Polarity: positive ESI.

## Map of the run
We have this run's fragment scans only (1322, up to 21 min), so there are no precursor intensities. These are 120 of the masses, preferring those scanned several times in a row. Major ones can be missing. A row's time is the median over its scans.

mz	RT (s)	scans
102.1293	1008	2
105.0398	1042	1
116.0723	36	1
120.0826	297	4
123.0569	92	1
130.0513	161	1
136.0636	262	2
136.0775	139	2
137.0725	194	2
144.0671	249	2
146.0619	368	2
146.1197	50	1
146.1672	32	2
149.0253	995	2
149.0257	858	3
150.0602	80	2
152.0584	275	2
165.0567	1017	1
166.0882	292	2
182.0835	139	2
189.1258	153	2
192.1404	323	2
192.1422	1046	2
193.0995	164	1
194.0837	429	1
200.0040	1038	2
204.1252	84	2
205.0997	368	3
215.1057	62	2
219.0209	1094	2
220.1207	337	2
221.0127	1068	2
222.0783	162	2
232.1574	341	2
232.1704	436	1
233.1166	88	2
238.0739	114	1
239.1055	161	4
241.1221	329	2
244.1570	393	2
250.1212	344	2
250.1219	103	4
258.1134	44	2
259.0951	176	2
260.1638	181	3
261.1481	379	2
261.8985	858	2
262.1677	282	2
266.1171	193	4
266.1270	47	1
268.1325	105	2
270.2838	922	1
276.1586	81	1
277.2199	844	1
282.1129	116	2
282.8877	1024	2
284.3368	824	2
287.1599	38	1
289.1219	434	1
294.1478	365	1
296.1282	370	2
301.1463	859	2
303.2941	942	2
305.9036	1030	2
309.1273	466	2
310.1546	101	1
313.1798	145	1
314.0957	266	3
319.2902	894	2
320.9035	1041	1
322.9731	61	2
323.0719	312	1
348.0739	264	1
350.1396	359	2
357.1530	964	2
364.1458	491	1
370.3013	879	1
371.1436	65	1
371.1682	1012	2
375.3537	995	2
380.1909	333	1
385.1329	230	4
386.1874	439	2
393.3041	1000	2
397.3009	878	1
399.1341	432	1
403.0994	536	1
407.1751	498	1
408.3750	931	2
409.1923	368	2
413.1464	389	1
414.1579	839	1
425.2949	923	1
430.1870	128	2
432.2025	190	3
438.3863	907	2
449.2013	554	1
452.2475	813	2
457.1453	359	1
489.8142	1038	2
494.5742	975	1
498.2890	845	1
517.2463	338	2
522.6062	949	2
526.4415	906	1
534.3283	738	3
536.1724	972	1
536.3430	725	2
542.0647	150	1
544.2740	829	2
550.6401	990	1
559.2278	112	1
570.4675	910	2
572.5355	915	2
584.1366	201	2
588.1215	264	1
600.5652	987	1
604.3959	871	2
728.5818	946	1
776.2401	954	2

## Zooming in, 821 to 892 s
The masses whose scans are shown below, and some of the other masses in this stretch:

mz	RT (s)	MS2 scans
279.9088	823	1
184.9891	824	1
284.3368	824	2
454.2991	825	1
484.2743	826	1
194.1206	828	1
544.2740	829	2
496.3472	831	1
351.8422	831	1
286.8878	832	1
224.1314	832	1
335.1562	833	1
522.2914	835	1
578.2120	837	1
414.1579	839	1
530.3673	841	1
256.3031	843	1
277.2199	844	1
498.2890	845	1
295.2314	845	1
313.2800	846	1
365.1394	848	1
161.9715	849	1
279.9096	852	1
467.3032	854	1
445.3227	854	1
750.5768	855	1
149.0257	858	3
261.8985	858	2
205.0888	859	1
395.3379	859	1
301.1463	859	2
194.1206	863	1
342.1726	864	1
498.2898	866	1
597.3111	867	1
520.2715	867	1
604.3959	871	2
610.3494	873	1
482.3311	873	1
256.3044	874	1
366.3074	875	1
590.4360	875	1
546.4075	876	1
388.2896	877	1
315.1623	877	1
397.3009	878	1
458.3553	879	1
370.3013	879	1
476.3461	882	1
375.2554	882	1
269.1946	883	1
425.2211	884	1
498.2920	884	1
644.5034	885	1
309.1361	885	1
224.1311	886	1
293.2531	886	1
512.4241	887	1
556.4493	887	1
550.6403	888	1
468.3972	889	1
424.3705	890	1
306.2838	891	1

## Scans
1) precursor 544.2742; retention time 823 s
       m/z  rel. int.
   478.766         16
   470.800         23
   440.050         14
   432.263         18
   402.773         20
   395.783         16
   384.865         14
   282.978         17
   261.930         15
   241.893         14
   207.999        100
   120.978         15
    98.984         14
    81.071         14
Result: By mass alone: 81.071 C6H9+. Formula: undetermined. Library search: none.

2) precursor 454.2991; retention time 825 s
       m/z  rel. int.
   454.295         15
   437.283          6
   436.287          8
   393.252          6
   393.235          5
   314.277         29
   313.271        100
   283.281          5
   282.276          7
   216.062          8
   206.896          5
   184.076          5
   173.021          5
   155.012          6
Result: Fragments are those of a lysophosphatidylethanolamine. Mass fits LPE 16:0, C21H44NO7P, as [M+H]+. The spectrum gives chain length, not branching or attachment site.
Fragment ions:
173.021 C3H10O6P+
216.062 C5H15NO6P+
313.271 C19H37O3+ (loss of C2H8NO4P)
436.287 C21H43NO6P+ (loss of H2O)
454.295 C21H45NO7P+ (precursor)

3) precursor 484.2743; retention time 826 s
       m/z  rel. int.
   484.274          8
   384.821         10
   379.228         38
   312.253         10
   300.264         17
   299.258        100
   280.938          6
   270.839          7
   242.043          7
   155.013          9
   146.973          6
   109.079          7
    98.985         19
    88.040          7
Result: Best ion formula, uncertain: C21H43NO9P+.
Fragment ions:
88.040 C3H6NO2+
98.985 H4O4P+
299.258 C18H35O3+ (loss of C3H8NO6P)
312.253 C18H34NO3+ (loss of C3H9O6P)
379.228 C18H36O6P+ (loss of C3H7NO3)

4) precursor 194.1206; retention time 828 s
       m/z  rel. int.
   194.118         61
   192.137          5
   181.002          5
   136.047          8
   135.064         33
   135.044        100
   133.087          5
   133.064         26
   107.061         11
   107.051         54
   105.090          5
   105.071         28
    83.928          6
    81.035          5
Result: Composition C11H16NO2+; not identified further.
Fragment ions:
81.035 C5H5O+ (loss of C6H11NO)
105.071 C8H9+ (loss of C3H7NO2)
105.090 C5H13O2+ (loss of C6H3N)
107.051 C7H7O+ (loss of C4H9NO)
133.064 C9H9O+ (loss of C2H7NO)
135.044 C8H7O2+ (loss of C3H9N)
194.118 C11H16NO2+ (precursor)

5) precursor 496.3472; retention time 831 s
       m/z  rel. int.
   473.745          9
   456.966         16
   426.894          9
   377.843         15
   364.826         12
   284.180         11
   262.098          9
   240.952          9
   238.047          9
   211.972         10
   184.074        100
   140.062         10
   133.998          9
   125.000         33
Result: Best ion formula, uncertain: C24H51NO7P+. This scan alone may not settle the call.
Fragment ions:
125.000 C2H6O4P+
238.047 C7H13NO6P+

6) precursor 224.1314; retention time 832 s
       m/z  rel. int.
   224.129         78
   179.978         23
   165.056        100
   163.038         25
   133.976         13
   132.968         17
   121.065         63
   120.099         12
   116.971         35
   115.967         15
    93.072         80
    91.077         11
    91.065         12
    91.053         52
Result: Best ion formula, uncertain: C12H18NO3+.
Fragment ions:
91.053 C7H7+ (loss of C5H11NO3)
91.077 C4H11O2+ (loss of C8H7NO)
93.072 C7H9+ (loss of C5H9NO3)
121.065 C8H9O+ (loss of C4H9NO2)
165.056 C9H9O3+ (loss of C3H9N)
224.129 C12H18NO3+ (precursor)

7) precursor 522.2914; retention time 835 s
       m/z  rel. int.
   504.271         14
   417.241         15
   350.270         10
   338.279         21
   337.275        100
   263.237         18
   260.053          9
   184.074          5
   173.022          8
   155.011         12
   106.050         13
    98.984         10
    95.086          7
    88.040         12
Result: Likely the lipid LPS 18:2 (C24H44NO9P, [M+H]+).
Fragment ions:
88.040 C3H6NO2+
95.086 C7H11+
98.984 H4O4P+
106.050 C3H8NO3+
155.011 C3H8O5P+
263.237 C18H31O+
337.275 C21H37O3+ (loss of C3H8NO6P)
350.270 C21H36NO3+ (loss of C3H9O6P)
417.241 C21H38O6P+ (loss of C3H7NO3)
504.271 C24H43NO8P+ (loss of H2O)

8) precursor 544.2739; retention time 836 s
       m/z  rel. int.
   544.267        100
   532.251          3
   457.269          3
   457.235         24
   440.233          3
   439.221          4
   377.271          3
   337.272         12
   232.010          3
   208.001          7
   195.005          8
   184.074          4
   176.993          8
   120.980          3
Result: A weak lead: LPS 18:2, C24H44NO9P, [M+Na]+. Another ion of the same compound would help confirm this.
Fragment ions:
176.993 C3H7NaO5P+
544.267 C24H44NNaO9P+ (precursor)

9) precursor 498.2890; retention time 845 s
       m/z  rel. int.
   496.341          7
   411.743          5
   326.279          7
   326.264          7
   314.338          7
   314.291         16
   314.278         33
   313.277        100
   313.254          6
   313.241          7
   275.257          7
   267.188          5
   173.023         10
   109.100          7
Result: Best ion formula, uncertain: C22H45NO9P+.
Fragment ions:
109.100 C8H13+
275.257 C16H35O3+
313.277 C19H37O3+ (loss of C3H8NO6P)

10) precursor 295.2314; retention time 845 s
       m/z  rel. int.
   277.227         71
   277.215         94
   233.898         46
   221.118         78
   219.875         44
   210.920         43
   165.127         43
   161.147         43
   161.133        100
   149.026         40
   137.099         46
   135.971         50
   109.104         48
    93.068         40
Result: Best ion formula, uncertain: C18H31O3+. Some main peaks are unassigned, so the spectrum may be mixed.

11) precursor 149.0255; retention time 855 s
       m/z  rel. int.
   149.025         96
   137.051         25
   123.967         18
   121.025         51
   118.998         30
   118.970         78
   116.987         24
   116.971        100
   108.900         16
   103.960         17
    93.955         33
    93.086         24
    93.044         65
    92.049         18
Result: Best ion formula, uncertain: C8H5O3+. This scan alone may not settle the call. Some main peaks are unassigned, so the spectrum may be mixed.

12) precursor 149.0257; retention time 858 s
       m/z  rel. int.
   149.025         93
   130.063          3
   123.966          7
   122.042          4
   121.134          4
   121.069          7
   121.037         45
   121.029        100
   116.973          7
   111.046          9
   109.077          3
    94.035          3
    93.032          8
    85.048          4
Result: Best ion formula, uncertain: C8H5O3+. This scan alone may not settle the call.
Fragment ions:
93.032 C6H5O+ (loss of C2O2)
121.029 C7H5O2+ (loss of CO)
149.025 C8H5O3+ (precursor)

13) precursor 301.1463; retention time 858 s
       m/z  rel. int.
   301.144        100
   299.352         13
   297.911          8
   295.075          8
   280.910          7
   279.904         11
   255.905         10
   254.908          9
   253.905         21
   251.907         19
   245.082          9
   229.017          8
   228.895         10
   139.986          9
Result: Best ion formula, uncertain: C16H22NaO4+. Another ion of the same compound would help confirm this.

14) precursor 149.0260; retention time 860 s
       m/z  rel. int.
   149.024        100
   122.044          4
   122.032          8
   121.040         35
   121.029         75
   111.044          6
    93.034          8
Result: Composition C8H5O3+; not identified further.
Fragment ions:
93.034 C6H5O+ (loss of C2O2)
121.029 C7H5O2+ (loss of CO)
149.024 C8H5O3+ (precursor)

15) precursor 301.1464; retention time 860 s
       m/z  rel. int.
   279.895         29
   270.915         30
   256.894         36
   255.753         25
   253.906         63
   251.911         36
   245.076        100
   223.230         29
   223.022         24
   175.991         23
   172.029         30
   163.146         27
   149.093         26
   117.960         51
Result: Composition C16H22NaO4+; not identified further. Another ion of the same compound would help confirm this.

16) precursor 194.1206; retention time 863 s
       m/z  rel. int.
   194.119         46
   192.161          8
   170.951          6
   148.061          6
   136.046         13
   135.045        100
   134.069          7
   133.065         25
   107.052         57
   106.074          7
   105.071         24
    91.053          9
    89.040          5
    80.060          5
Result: Composition C11H16NO2+; not identified further.
Fragment ions:
89.040 C7H5+ (loss of C4H11NO2)
91.053 C7H7+ (loss of C4H9NO2)
105.071 C8H9+ (loss of C3H7NO2)
133.065 C9H9O+ (loss of C2H7NO)
135.045 C8H7O2+ (loss of C3H9N)
194.119 C11H16NO2+ (precursor)

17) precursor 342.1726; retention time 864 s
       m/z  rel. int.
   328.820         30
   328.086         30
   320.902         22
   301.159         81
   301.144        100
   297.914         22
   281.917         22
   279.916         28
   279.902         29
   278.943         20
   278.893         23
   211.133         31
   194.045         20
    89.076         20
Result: Best ion formula, uncertain: C20H24NO4+. Some main peaks are unassigned, so the spectrum may be mixed.

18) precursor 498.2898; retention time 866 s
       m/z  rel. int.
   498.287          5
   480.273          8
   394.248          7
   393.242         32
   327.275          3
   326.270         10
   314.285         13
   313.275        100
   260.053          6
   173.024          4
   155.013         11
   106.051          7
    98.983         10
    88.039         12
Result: Likely the lipid LPS 16:0 (C22H44NO9P, [M+H]+).
Fragment ions:
88.039 C3H6NO2+
98.983 H4O4P+
106.051 C3H8NO3+
313.275 C19H37O3+ (loss of C3H8NO6P)
326.270 C19H36NO3+ (loss of C3H9O6P)
393.242 C19H38O6P+ (loss of C3H7NO3)
480.273 C22H43NO8P+ (loss of H2O)
498.287 C22H45NO9P+ (precursor)

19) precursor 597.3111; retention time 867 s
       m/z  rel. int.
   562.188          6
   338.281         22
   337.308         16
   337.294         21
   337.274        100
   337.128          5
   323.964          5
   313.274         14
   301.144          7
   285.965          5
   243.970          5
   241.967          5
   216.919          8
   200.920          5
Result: A weak lead: LPI 18:2, C27H49O12P, [M+H]+.
Fragment ions:
313.274 C19H37O3+
337.128 C10H26O10P+
337.274 C21H37O3+
337.308 C22H41O2+

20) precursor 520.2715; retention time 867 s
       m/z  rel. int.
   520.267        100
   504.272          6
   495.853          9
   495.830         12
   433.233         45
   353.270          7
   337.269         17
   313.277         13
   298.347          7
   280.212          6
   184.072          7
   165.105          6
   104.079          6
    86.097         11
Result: Comes out with scan 18, and together they fit one molecule, C22H44NO9P, as [M+H]+ there and [M+Na]+ here. Likely the lipid LPS 16:0 (C22H44NO9P, [M+Na]+). Another ion of the same compound would help confirm this.
Fragment ions:
86.097 C5H12N+
280.212 C13H30NO5+
313.277 C19H37O3+
520.267 C22H44NNaO9P+ (precursor)

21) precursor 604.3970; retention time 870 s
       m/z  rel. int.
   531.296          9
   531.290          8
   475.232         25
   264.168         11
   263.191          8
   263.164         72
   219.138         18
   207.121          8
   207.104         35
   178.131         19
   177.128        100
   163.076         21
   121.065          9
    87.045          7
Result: [M+NH4]+ of C34H50O8; best candidate, uncertain: Cc1cc(CCC(=O)OCCOCCOCCOC(=O)CCc2cc(C)c(O)c(C(C)(C)C)c2)cc(C(C)(C)C)c1O. This scan alone may not settle the call.
Possible structures for C34H50O8 [M+NH4]+ (probability):
Cc1cc(CCC(=O)OCCOCCOCCOC(=O)CCc2cc(C)c(O)c(C(C)(C)C)c2)cc(C(C)(C)C)c1O (0.51)
not listed (0.49)
Fragment ions:
87.045 C4H7O2+
121.065 C8H9O+
163.076 C10H11O2+
177.128 C12H17O+
207.104 C12H15O3+
207.121 C9H19O5+
219.138 C14H19O2+
263.164 C16H23O3+
475.232 C26H35O8+ (loss of C8H19N)
531.290 C30H43O8+ (loss of C4H11N)
531.296 C30H43O8+ (loss of C4H11N)

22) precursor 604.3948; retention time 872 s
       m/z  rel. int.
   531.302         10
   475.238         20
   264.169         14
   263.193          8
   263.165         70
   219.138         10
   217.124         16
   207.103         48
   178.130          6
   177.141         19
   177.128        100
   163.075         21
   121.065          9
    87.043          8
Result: [M+NH4]+ of C34H50O8; best candidate, uncertain: Cc1cc(CCC(=O)OCCOCCOCCOC(=O)CCc2cc(C)c(O)c(C(C)(C)C)c2)cc(C(C)(C)C)c1O. This scan alone may not settle the call.
Possible structures for C34H50O8 [M+NH4]+ (probability):
Cc1cc(CCC(=O)OCCOCCOCCOC(=O)CCc2cc(C)c(O)c(C(C)(C)C)c2)cc(C(C)(C)C)c1O (0.63)
not listed (0.37)
Fragment ions:
87.043 C4H7O2+
121.065 C8H9O+
163.075 C10H11O2+
177.128 C12H17O+
207.103 C12H15O3+
217.124 C14H17O2+
219.138 C14H19O2+
263.165 C16H23O3+
475.238 C26H35O8+ (loss of C8H19N)
531.302 C30H43O8+ (loss of C4H11N)

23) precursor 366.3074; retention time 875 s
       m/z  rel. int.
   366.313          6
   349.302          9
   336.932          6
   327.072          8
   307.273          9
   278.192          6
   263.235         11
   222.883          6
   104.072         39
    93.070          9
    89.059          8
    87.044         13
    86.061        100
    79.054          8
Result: By mass alone: 104.072 C4H10NO2+, 93.070 C7H9+, 89.059 C4H9O2+, 87.044 C4H7O2+, 86.061 C4H8NO+. Candidate ion formulas, none certain: C22H40NO3+ 0.17. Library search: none.

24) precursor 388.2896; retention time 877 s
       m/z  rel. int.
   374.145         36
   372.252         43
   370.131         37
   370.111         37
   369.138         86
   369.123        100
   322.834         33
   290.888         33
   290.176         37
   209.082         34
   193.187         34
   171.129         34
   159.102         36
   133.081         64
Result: Best ion formula, uncertain: C22H39NNaO3+. Another ion of the same compound would help confirm this. Some main peaks are unassigned, so the spectrum may be mixed.

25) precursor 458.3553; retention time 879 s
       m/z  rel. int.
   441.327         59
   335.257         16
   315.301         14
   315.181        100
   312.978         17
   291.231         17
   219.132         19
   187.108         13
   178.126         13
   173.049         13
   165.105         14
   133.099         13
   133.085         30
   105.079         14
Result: Mass differences fit NH3 to 441.327. Formula: undetermined. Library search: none.

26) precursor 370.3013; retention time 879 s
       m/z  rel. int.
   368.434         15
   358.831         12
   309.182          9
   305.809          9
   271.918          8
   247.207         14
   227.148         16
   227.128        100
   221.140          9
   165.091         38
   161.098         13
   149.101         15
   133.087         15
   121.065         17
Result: Candidate ion formulas, none certain: C21H40NO4+ 0.09. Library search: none.

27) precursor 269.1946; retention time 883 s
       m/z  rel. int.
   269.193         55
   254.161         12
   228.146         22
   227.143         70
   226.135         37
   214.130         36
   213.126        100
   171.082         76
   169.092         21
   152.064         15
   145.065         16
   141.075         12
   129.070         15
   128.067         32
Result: Candidate ion formulas, none certain: C19H25O+ 0.32. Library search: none.

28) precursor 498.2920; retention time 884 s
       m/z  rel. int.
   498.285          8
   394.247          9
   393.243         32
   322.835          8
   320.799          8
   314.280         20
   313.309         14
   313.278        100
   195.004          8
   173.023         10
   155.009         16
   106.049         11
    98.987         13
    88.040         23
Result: A weak lead: LPS 16:0, C22H44NO9P, [M+H]+.
Fragment ions:
88.040 C3H6NO2+
106.049 C3H8NO3+
155.009 C3H8O5P+
195.004 C5H8O6P+
313.278 C19H37O3+ (loss of C3H8NO6P)
313.309 C20H41O2+ (loss of C2H4NO7P)
393.243 C19H38O6P+ (loss of C3H7NO3)
498.285 C22H45NO9P+ (precursor)

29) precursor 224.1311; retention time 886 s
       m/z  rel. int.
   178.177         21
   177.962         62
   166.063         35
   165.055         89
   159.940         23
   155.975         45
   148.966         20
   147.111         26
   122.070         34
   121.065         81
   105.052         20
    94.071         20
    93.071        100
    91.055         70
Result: Mass differences fit C3H9N to 165.055. By mass alone: 93.071 C7H9+. Candidate ion formulas, none certain: C12H18NO3+ 0.27. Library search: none.

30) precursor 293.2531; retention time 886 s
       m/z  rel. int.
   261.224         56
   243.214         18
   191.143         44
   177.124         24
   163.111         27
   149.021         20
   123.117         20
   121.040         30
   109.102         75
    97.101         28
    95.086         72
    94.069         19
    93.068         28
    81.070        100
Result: Best ion formula, uncertain: C19H33O2+. This scan alone may not settle the call.

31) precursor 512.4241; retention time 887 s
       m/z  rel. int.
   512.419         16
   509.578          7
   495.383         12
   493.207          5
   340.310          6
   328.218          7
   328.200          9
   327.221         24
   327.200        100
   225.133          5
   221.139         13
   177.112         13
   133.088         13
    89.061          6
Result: Best ion formula, uncertain: C26H58NO8+. This scan alone may not settle the call.
Possible structures for C26H54O8 [M+NH4]+ (probability):
Dodecylheptaglycol, CCCCCCCCCCCCOCCOCCOCCOCCOCCOCCOCCO (0.24)
not listed (0.76)
Fragment ions:
89.061 C4H9O2+
133.088 C6H13O3+
177.112 C8H17O4+
221.139 C10H21O5+
225.133 C9H21O6+
327.200 C14H31O8+ (loss of C12H27N)
328.200 C13H30NO8+ (loss of C13H28)
512.419 C26H58NO8+ (precursor)

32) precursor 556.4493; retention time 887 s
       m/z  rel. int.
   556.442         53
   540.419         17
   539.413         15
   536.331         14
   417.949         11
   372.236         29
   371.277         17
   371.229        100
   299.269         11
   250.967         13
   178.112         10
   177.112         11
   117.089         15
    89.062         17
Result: Best ion formula, uncertain: C28H62NO9+. This scan alone may not settle the call.

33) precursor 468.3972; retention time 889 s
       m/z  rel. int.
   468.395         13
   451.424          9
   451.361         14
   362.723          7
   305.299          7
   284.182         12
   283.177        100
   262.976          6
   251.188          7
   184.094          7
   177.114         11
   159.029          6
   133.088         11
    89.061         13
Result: Best ion formula, uncertain: C24H54NO7+. The call may need more than this one scan.
Fragment ions:
283.177 C12H27O7+ (loss of C12H27N)
451.361 C24H51O7+ (loss of NH3)
468.395 C24H54NO7+ (precursor)

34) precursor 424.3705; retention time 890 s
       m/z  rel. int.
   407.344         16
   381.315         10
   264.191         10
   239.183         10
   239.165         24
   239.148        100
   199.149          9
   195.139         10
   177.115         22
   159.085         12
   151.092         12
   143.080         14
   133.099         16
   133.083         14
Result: Best ion formula, uncertain: C22H50NO6+. This scan alone may not settle the call.

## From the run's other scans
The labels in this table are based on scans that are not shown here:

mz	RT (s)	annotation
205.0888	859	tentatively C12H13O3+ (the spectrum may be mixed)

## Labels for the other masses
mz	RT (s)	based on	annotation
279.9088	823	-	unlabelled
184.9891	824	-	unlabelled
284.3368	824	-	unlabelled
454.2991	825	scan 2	LPE 16:0, C21H44NO7P [M+H]+
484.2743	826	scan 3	tentatively C21H43NO9P+
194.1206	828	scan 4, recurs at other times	C11H16NO2+ (perhaps background, or a peak's tail)
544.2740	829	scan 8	tentatively LPS 18:2, C24H44NO9P [M+Na]+
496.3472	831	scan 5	tentatively C24H51NO7P+
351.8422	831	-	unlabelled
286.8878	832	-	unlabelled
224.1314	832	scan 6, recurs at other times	tentatively C12H18NO3+ (perhaps background, or a peak's tail)
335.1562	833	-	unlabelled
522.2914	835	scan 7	likely LPS 18:2, C24H44NO9P [M+H]+
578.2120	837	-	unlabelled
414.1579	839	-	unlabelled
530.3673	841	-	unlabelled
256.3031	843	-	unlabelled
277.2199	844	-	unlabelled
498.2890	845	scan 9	tentatively C22H45NO9P+
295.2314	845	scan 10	tentatively C18H31O3+ (the spectrum may be mixed)
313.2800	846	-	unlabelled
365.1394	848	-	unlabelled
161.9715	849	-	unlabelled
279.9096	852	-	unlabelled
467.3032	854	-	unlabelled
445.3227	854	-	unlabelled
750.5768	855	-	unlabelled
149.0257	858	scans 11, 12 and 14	tentatively C8H5O3+ (the spectrum may be mixed)
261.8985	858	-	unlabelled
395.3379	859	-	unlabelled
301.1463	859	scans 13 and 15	tentatively C16H22NaO4+
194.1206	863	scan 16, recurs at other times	C11H16NO2+ (perhaps background, or a peak's tail)
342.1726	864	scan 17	tentatively C20H24NO4+ (the spectrum may be mixed)
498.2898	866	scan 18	likely LPS 16:0, C22H44NO9P [M+H]+
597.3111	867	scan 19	tentatively LPI 18:2, C27H49O12P [M+H]+
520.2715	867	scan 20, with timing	probably [M+Na]+ of the molecule that gives 498.2898 (likely LPS 16:0)
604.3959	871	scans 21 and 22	tentatively Cc1cc(CCC(=O)OCCOCCOCCOC(=O)CCc2cc(C)c(O)c(C(C)(C)C)c2)cc(C(C)(C)C)c1O, C34H50O8 [M+NH4]+, usually a lab contaminant
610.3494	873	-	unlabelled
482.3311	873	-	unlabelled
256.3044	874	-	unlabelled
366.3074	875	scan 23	unlabelled
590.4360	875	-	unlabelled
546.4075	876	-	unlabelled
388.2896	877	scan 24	tentatively C22H39NNaO3+ (the spectrum may be mixed)
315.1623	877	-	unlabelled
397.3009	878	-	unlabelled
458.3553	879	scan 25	unlabelled
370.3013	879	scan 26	unlabelled
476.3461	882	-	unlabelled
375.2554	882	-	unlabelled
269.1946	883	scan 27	unlabelled
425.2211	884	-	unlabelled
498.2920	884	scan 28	tentatively LPS 16:0, C22H44NO9P [M+H]+
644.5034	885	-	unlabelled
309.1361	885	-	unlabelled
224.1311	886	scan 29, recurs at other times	unlabelled (perhaps background, or a peak's tail)
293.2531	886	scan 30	tentatively C19H33O2+
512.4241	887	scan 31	tentatively C26H58NO8+
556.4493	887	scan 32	tentatively C28H62NO9+
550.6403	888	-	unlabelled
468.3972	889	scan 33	tentatively C24H54NO7+
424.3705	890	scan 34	tentatively C22H50NO6+
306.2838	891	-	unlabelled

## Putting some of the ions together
- At 866 s, 2 masses probably come from one molecule, likely LPS 16:0 (C22H44NO9P): 498.2898 [M+H]+ and 520.2715 [M+Na]+.